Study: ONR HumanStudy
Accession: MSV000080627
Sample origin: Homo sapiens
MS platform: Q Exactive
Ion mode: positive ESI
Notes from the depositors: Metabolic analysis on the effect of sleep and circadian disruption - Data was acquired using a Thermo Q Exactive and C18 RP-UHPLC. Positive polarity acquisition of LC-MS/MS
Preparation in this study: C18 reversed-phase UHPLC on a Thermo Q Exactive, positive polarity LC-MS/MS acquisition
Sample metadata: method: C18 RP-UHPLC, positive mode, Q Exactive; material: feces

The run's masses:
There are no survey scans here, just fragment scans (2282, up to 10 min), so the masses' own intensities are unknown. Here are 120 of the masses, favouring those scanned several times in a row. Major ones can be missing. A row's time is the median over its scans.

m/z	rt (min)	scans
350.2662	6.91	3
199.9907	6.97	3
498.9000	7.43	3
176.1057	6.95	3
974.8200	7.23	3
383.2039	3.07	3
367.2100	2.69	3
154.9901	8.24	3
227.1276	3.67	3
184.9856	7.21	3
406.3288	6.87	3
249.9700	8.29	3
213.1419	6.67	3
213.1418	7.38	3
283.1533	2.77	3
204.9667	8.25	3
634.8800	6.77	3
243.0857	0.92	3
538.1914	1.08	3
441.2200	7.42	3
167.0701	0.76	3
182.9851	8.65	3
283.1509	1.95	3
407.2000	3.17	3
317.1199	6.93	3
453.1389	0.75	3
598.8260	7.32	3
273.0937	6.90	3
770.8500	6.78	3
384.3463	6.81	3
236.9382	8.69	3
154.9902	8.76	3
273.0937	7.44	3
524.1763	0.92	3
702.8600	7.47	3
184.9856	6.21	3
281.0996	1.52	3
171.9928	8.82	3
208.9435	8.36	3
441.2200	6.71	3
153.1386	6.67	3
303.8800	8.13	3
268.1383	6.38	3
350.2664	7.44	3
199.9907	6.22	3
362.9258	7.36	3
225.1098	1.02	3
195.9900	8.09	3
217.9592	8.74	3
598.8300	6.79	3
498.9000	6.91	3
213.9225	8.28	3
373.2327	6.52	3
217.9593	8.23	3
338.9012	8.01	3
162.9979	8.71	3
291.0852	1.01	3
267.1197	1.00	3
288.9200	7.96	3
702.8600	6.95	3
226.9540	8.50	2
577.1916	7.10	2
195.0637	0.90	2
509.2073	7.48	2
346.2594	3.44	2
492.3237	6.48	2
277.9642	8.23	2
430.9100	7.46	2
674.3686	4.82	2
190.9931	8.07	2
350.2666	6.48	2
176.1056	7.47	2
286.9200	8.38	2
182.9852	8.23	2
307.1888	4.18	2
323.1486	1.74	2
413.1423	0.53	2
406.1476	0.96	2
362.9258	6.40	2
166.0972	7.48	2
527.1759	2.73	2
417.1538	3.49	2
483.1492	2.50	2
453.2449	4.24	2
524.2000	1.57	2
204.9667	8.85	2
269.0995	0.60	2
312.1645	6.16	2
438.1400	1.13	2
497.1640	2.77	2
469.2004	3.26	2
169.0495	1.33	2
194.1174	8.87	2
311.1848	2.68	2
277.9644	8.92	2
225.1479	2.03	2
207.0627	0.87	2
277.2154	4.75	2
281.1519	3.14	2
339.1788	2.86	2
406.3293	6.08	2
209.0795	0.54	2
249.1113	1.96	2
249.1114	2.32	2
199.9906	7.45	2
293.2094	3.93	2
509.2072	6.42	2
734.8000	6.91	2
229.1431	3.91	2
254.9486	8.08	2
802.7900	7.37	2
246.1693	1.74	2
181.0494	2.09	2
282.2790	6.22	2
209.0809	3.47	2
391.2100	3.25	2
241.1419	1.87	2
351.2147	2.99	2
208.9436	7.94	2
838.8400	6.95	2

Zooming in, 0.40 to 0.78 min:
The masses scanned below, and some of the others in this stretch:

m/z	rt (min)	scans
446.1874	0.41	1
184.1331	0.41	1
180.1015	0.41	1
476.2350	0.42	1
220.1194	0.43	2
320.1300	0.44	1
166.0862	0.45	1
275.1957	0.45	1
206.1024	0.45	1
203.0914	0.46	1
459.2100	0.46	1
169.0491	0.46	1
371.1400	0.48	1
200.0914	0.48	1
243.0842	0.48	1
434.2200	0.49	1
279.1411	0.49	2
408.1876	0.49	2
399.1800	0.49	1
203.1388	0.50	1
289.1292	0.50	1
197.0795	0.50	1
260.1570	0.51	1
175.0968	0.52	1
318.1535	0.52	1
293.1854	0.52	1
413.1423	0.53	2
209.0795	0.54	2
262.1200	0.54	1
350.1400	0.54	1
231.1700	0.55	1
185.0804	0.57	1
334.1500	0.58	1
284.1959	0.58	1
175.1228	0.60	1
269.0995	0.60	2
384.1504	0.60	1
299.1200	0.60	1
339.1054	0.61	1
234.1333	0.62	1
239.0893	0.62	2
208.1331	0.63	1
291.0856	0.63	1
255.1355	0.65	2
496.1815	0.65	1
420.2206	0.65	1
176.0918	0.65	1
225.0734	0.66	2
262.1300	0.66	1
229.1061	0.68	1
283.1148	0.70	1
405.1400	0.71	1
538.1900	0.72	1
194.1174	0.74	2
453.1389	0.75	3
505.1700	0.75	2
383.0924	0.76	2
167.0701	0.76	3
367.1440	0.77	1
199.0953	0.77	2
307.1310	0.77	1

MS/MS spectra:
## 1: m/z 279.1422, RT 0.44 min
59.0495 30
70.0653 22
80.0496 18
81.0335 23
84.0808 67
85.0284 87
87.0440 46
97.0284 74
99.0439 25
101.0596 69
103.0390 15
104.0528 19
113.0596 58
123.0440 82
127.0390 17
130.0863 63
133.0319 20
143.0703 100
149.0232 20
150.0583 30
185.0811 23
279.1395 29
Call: Low-mass fragments fit 87.0440 C4H7O2+, 85.0284 C4H5O2+, 84.0808 C5H10N+, 70.0653 C4H8N+, 59.0495 C3H7O+.

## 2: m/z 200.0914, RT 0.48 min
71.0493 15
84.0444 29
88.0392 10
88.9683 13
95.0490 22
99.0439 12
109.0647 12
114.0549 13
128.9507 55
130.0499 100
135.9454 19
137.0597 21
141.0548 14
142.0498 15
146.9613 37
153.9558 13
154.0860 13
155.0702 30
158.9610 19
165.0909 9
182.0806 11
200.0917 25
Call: Assigned product ions: 155.0702 C8H11O3+, 130.0499 C5H8NO3+, 95.0490 C6H7O+, 84.0444 C4H6NO+. The ion is C9H14NO4+. Confidence 1.00.
Structure candidates for C9H13NO4 [M+H]+, most likely first: 5-oxo-1-(3-oxobutyl)pyrrolidine-2-carboxylic acid, CC(=O)CCN1C(=O)CCC1C(=O)O, p=0.19 | 1-butanoyl-5-oxopyrrolidine-2-carboxylic acid, CCCC(=O)N1C(=O)CCC1C(=O)O, p=0.04 | O=C1CCC(C(=O)OCC=CCO)N1 (in silico), p=0.03 | something else, p=0.74

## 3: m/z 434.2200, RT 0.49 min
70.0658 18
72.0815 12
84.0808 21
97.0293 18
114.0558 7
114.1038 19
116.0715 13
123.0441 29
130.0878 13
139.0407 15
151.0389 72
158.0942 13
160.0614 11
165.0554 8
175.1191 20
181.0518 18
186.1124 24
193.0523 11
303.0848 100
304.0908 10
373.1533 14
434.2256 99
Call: Low-mass fragments fit 116.0715 C5H10NO2+, 97.0293 C5H5O2+, 84.0808 C5H10N+, 72.0815 C4H10N+, 70.0658 C4H8N+. Ranked ion formulas (unconfirmed): C23H32NO7+, score 0.13.

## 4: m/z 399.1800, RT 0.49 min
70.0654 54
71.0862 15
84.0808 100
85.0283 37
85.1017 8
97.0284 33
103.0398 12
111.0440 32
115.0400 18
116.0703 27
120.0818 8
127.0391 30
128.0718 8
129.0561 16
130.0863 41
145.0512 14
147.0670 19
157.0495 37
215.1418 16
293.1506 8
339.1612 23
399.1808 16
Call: Neutral losses: C2H4O2 to 339.1612. Low-mass fragments fit 116.0703 C5H10NO2+, 85.0283 C4H5O2+, 84.0808 C5H10N+, 71.0862 C5H11+, 70.0654 C4H8N+.

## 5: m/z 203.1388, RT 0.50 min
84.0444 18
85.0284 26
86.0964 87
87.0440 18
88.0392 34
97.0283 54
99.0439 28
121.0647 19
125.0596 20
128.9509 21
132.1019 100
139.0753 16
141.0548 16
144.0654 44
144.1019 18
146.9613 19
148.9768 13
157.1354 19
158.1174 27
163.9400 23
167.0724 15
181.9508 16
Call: Fragments: 132.1019 C6H14NO2+, 97.0283 C5H5O2+, 86.0964 C5H12N+. C9H19N2O3+; most likely C9H18N2O3 as [M+H]+. No structure assigned. Confidence 0.98.
Structure candidates for C9H18N2O3 [M+H]+, most likely first: Ala-Ile, CCC(C)C(NC(=O)C(C)N)C(=O)O, p=0.08 | Ala-Leu, CC(C)CC(NC(=O)C(C)N)C(=O)O, p=0.06 | something else, p=0.86

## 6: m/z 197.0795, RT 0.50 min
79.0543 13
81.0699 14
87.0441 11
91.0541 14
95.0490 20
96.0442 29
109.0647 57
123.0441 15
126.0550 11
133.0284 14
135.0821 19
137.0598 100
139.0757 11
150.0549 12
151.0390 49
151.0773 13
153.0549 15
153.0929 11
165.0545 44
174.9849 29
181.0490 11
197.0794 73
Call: The ion is C10H13O4+. Confidence 1.00.

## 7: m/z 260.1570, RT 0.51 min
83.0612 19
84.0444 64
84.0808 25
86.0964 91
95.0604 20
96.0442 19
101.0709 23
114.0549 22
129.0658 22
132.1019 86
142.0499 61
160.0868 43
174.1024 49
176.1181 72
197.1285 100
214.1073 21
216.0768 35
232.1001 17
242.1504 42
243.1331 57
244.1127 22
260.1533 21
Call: Low-mass fragments fit 86.0964 C5H12N+.

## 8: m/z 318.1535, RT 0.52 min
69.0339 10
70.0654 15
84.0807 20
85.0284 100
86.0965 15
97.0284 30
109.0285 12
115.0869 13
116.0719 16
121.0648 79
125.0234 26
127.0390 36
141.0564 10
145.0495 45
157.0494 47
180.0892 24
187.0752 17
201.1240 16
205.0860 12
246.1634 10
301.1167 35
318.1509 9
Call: Fragments: 157.0494 C7H9O4+, 121.0648 C8H9O+, 85.0284 C4H5O2+. C14H24NO7+; most likely C14H20O7 as [M+NH4]+. No structure assigned. Confidence 0.97.
Structure candidates for C14H20O7 [M+NH4]+, most likely first: Salidroside, OCC1OC(OCCc2ccc(O)cc2)C(O)C(O)C1O, p=0.33 | OCCc1ccc(OC2OC(CO)C(O)C(O)C2O)cc1, p=0.15 | something else, p=0.52

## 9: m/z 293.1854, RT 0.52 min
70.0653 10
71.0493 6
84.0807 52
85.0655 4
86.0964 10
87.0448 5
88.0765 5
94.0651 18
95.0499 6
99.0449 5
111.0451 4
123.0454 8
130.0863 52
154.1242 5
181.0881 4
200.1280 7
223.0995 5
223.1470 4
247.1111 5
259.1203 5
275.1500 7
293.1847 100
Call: Fragment formulas: 130.0863 C6H12NO2+, 94.0651 C6H8N+, 84.0807 C5H10N+. The ion is C16H25N2O3+. Confidence 0.99.

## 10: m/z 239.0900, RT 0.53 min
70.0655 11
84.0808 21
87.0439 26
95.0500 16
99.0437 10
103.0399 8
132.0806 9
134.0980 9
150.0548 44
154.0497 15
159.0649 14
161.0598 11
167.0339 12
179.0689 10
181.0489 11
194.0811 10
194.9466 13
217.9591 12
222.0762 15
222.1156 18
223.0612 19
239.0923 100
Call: Neutral losses: C2H4O2 to 179.0689. Low-mass fragments fit 132.0806 C9H10N+, 95.0500 C6H7O+, 87.0439 C4H7O2+, 84.0808 C5H10N+, 70.0655 C4H8N+.

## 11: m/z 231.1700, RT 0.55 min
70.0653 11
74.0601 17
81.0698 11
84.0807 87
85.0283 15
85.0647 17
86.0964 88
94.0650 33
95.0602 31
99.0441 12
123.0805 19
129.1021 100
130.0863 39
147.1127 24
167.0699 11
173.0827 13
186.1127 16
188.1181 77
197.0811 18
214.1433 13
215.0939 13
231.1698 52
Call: Assigned product ions: 130.0863 C6H12NO2+, 129.1021 C6H13N2O+, 86.0964 C5H12N+, 84.0807 C5H10N+. C11H23N2O3+; most likely C11H22N2O3 as [M+H]+. No structure assigned. Confidence 0.98. Likely class: Carboxylic acids and derivatives.
Structure candidates for C11H22N2O3 [M+H]+, most likely first: 6-amino-2-(3-methylbutanoylamino)hexanoic acid, CC(C)CC(=O)NC(CCCCN)C(=O)O, p=0.41 | Lys-C5:0, CCCCC(=O)NC(CCCCN)C(=O)O (in silico), p=0.05 | 6-amino-2-(2-methylbutanoylamino)hexanoic acid, CCC(C)C(=O)NC(CCCCN)C(=O)O, p=0.04 | 2-amino-6-(pentanoylamino)hexanoic acid, CCCCC(=O)NCCCCC(N)C(=O)O (in silico), p=0.03 | something else, p=0.47

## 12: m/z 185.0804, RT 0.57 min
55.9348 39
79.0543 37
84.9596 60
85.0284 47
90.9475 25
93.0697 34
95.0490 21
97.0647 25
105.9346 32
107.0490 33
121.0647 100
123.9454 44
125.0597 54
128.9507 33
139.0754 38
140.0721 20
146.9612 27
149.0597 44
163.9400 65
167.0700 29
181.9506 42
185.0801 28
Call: Assigned product ions: 149.0597 C9H9O2+, 125.0597 C7H9O2+, 121.0647 C8H9O+, 85.0284 C4H5O2+. The ion is C9H13O4+. Confidence 0.98.

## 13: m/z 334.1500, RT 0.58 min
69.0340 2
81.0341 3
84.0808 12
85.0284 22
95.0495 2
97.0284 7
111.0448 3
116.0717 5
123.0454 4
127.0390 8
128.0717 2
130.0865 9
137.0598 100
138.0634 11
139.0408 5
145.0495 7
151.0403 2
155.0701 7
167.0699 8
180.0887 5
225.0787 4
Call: Fragments: 137.0598 C8H9O2+, 127.0390 C6H7O3+, 85.0284 C4H5O2+. The ion is C14H24NO8+. Confidence 1.00.

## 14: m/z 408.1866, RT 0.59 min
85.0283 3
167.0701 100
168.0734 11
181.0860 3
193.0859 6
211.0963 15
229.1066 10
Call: Assigned product ions: 211.0963 C11H15O4+, 167.0701 C9H11O3+. Tentatively COc1cc(CC(O)CO)cc(OC)c1OC1OC(CO)C(O)C(O)C1O or a related isomer (C17H26O10, [M+NH4]+). Confidence 0.53.

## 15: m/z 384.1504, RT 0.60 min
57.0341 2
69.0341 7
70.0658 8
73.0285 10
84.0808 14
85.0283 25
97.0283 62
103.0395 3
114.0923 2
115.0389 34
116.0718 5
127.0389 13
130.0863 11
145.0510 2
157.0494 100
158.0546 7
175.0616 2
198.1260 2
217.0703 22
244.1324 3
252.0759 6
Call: Assigned product ions: 217.0703 C9H13O6+, 157.0494 C7H9O4+, 127.0389 C6H7O3+, 115.0389 C5H7O3+, 97.0283 C5H5O2+, 85.0283 C4H5O2+. C14H26NO11+; most likely C14H22O11 as [M+NH4]+. No structure assigned. Confidence 0.97. Likely class: Organooxygen compounds.

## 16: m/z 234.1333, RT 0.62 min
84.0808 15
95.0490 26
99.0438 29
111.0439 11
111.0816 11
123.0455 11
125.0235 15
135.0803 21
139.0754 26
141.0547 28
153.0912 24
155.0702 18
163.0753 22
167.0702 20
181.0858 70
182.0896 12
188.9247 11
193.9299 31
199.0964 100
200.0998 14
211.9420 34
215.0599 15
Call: Fragment formulas: 199.0964 C10H15O4+, 181.0858 C10H13O3+. C10H20NO5+; most likely C10H16O5 as [M+NH4]+. No structure assigned. Confidence 0.96.

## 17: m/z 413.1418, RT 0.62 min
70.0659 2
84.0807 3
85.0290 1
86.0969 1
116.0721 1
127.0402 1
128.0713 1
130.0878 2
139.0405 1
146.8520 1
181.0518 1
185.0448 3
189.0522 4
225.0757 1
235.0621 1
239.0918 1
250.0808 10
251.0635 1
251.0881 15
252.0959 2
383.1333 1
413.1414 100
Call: Elutes with scan 14, and the two masses fit one molecule, C17H26O10, as [M+NH4]+ there and [M+Na]+ here. Going by this scan only: Neutral losses: C6H10O5 to 251.0881. Low-mass fragments fit 86.0969 C5H12N+, 84.0807 C5H10N+, 70.0659 C4H8N+.

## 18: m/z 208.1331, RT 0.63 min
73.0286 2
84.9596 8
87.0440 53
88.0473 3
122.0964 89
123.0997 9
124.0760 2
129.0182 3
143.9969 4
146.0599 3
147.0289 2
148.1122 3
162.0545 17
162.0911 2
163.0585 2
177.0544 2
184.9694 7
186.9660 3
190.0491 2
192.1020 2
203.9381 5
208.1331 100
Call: Peaks explained: 122.0964 C8H12N+, 87.0440 C4H7O2+. The ion is C12H18NO2+. Confidence 0.98.
Structure candidates for C12H18NO2 [M]+, most likely first: 4-(2,4,6-trimethylpyridin-1-ium-1-yl)butanoic acid, Cc1cc(C)[n+](CCCC(=O)O)c(C)c1, p=0.44 | something else, p=0.56

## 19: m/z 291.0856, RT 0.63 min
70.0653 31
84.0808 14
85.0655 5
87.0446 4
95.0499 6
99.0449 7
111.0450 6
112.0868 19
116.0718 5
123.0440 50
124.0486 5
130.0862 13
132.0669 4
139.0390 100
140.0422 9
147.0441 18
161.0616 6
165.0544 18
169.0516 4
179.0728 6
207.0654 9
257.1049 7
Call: Low-mass fragments fit 111.0450 C6H7O2+, 99.0449 C5H7O2+, 95.0499 C6H7O+, 84.0808 C5H10N+, 70.0653 C4H8N+.

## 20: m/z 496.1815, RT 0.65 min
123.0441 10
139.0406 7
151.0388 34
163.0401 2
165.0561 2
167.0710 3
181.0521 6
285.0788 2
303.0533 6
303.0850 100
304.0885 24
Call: Fragment formulas: 303.0850 C16H15O6+, 151.0388 C8H7O3+, 123.0441 C7H7O2+. The ion is C23H30NO11+. Confidence 0.98.

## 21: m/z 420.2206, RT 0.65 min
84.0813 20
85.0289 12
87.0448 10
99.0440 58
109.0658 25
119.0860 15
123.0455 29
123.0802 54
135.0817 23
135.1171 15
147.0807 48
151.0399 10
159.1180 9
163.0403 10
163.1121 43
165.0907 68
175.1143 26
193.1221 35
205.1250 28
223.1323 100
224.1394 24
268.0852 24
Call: Assigned ions: 223.1323 C13H19O3+, 193.1221 C12H17O2+, 165.0907 C10H13O2+, 163.1121 C11H15O+, 147.0807 C10H11O+, 99.0440 C5H7O2+. The ion is C19H34NO9+. Confidence 0.98.

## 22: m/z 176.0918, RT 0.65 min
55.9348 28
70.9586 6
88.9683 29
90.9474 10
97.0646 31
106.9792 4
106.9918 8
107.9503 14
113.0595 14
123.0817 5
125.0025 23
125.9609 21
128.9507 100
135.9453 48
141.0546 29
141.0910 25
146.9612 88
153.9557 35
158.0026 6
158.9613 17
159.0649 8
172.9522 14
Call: Neutral losses: H2O + NH3 to 141.0546. Assigned ions: 159.0649 C7H11O4+, 141.0546 C7H9O3+, 113.0595 C6H9O2+, 97.0646 C6H9O+. C7H14NO4+; most likely C7H10O4 as [M+NH4]+. No structure assigned. Some main peaks are unassigned, so the spectrum may be mixed.

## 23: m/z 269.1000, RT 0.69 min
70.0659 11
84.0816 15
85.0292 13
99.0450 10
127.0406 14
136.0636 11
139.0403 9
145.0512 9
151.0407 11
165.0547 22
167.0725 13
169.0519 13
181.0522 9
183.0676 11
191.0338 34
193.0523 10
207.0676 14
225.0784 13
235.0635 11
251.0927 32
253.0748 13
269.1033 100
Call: Low-mass fragments fit 99.0450 C5H7O2+, 85.0292 C4H5O2+, 84.0816 C5H10N+, 70.0659 C4H8N+.

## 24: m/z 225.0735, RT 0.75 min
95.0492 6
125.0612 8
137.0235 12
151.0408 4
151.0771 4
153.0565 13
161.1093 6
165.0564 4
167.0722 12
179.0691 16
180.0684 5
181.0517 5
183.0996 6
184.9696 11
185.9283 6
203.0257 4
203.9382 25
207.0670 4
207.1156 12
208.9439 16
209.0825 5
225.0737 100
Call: Neutral losses: CH2O2 to 179.0691.

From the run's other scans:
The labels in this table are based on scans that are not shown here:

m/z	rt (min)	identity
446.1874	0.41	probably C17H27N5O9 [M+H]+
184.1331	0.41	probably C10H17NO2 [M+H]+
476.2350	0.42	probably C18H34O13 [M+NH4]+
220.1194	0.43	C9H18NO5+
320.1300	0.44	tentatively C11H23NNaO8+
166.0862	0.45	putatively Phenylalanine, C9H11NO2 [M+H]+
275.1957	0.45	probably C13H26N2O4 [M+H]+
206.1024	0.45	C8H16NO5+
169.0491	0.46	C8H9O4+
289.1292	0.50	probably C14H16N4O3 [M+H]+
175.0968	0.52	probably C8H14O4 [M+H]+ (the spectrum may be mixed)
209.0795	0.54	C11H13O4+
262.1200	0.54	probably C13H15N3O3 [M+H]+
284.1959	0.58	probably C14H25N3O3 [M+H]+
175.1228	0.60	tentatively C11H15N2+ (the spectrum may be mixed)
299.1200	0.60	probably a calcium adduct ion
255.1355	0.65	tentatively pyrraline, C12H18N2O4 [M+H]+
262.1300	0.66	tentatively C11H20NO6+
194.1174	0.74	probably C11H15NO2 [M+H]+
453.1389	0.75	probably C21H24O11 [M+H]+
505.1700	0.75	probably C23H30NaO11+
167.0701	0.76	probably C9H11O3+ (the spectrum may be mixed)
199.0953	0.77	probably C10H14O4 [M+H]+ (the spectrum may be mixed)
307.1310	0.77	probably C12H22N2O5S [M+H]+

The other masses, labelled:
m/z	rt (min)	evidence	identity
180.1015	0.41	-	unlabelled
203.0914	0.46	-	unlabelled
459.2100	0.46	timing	probably [M+H]+ of the molecule that gives 476.2350 (C18H34O13)
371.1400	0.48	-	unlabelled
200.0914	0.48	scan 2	C9H14NO4+
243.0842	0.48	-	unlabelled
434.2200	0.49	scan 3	unlabelled
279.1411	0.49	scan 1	unlabelled
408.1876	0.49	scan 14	tentatively COc1cc(CC(O)CO)cc(OC)c1OC1OC(CO)C(O)C(O)C1O or an isomer, C17H26O10 [M+NH4]+
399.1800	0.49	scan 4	unlabelled
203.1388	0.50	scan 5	probably C9H18N2O3 [M+H]+
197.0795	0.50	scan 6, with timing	C10H13O4+, though it may just be [M+Na]+ of the molecule that gives 175.0968 (C8H14O4)
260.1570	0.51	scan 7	unlabelled
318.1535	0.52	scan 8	probably C14H20O7 [M+NH4]+
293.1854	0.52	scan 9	C16H25N2O3+
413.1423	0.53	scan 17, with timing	probably [M+Na]+ of the molecule that gives 408.1876 (tentatively COc1cc(CC(O)CO)cc(OC)c1OC1OC(CO)C(O)C(O)C1O or an isomer)
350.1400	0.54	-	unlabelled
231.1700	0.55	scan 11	probably C11H22N2O3 [M+H]+
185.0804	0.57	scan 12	C9H13O4+
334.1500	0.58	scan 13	C14H24NO8+
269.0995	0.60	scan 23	unlabelled
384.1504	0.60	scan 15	probably C14H22O11 [M+NH4]+
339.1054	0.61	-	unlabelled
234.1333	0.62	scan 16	probably C10H16O5 [M+NH4]+
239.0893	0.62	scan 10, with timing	probably [M+Na]+ of the molecule that gives 234.1333 (C10H16O5)
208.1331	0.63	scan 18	C12H18NO2+
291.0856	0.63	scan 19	unlabelled
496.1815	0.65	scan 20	C23H30NO11+
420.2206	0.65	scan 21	C19H34NO9+
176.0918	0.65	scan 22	probably C7H10O4 [M+NH4]+ (the spectrum may be mixed)
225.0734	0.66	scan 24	unlabelled
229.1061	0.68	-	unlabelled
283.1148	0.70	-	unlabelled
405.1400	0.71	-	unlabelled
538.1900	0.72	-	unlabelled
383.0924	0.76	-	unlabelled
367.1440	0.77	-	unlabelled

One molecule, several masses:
- At 0.42 min, 2 masses probably come from one molecule, C18H34O13: 476.2350 [M+NH4]+ and 459.2100 [M+H]+.
- At 0.49 min, 2 masses probably come from one molecule, tentatively COc1cc(CC(O)CO)cc(OC)c1OC1OC(CO)C(O)C(O)C1O or an isomer (C17H26O10): 408.1876 [M+NH4]+ and 413.1423 [M+Na]+.
- At 0.62 min, 2 masses probably come from one molecule, C10H16O5: 234.1333 [M+NH4]+ and 239.0893 [M+Na]+.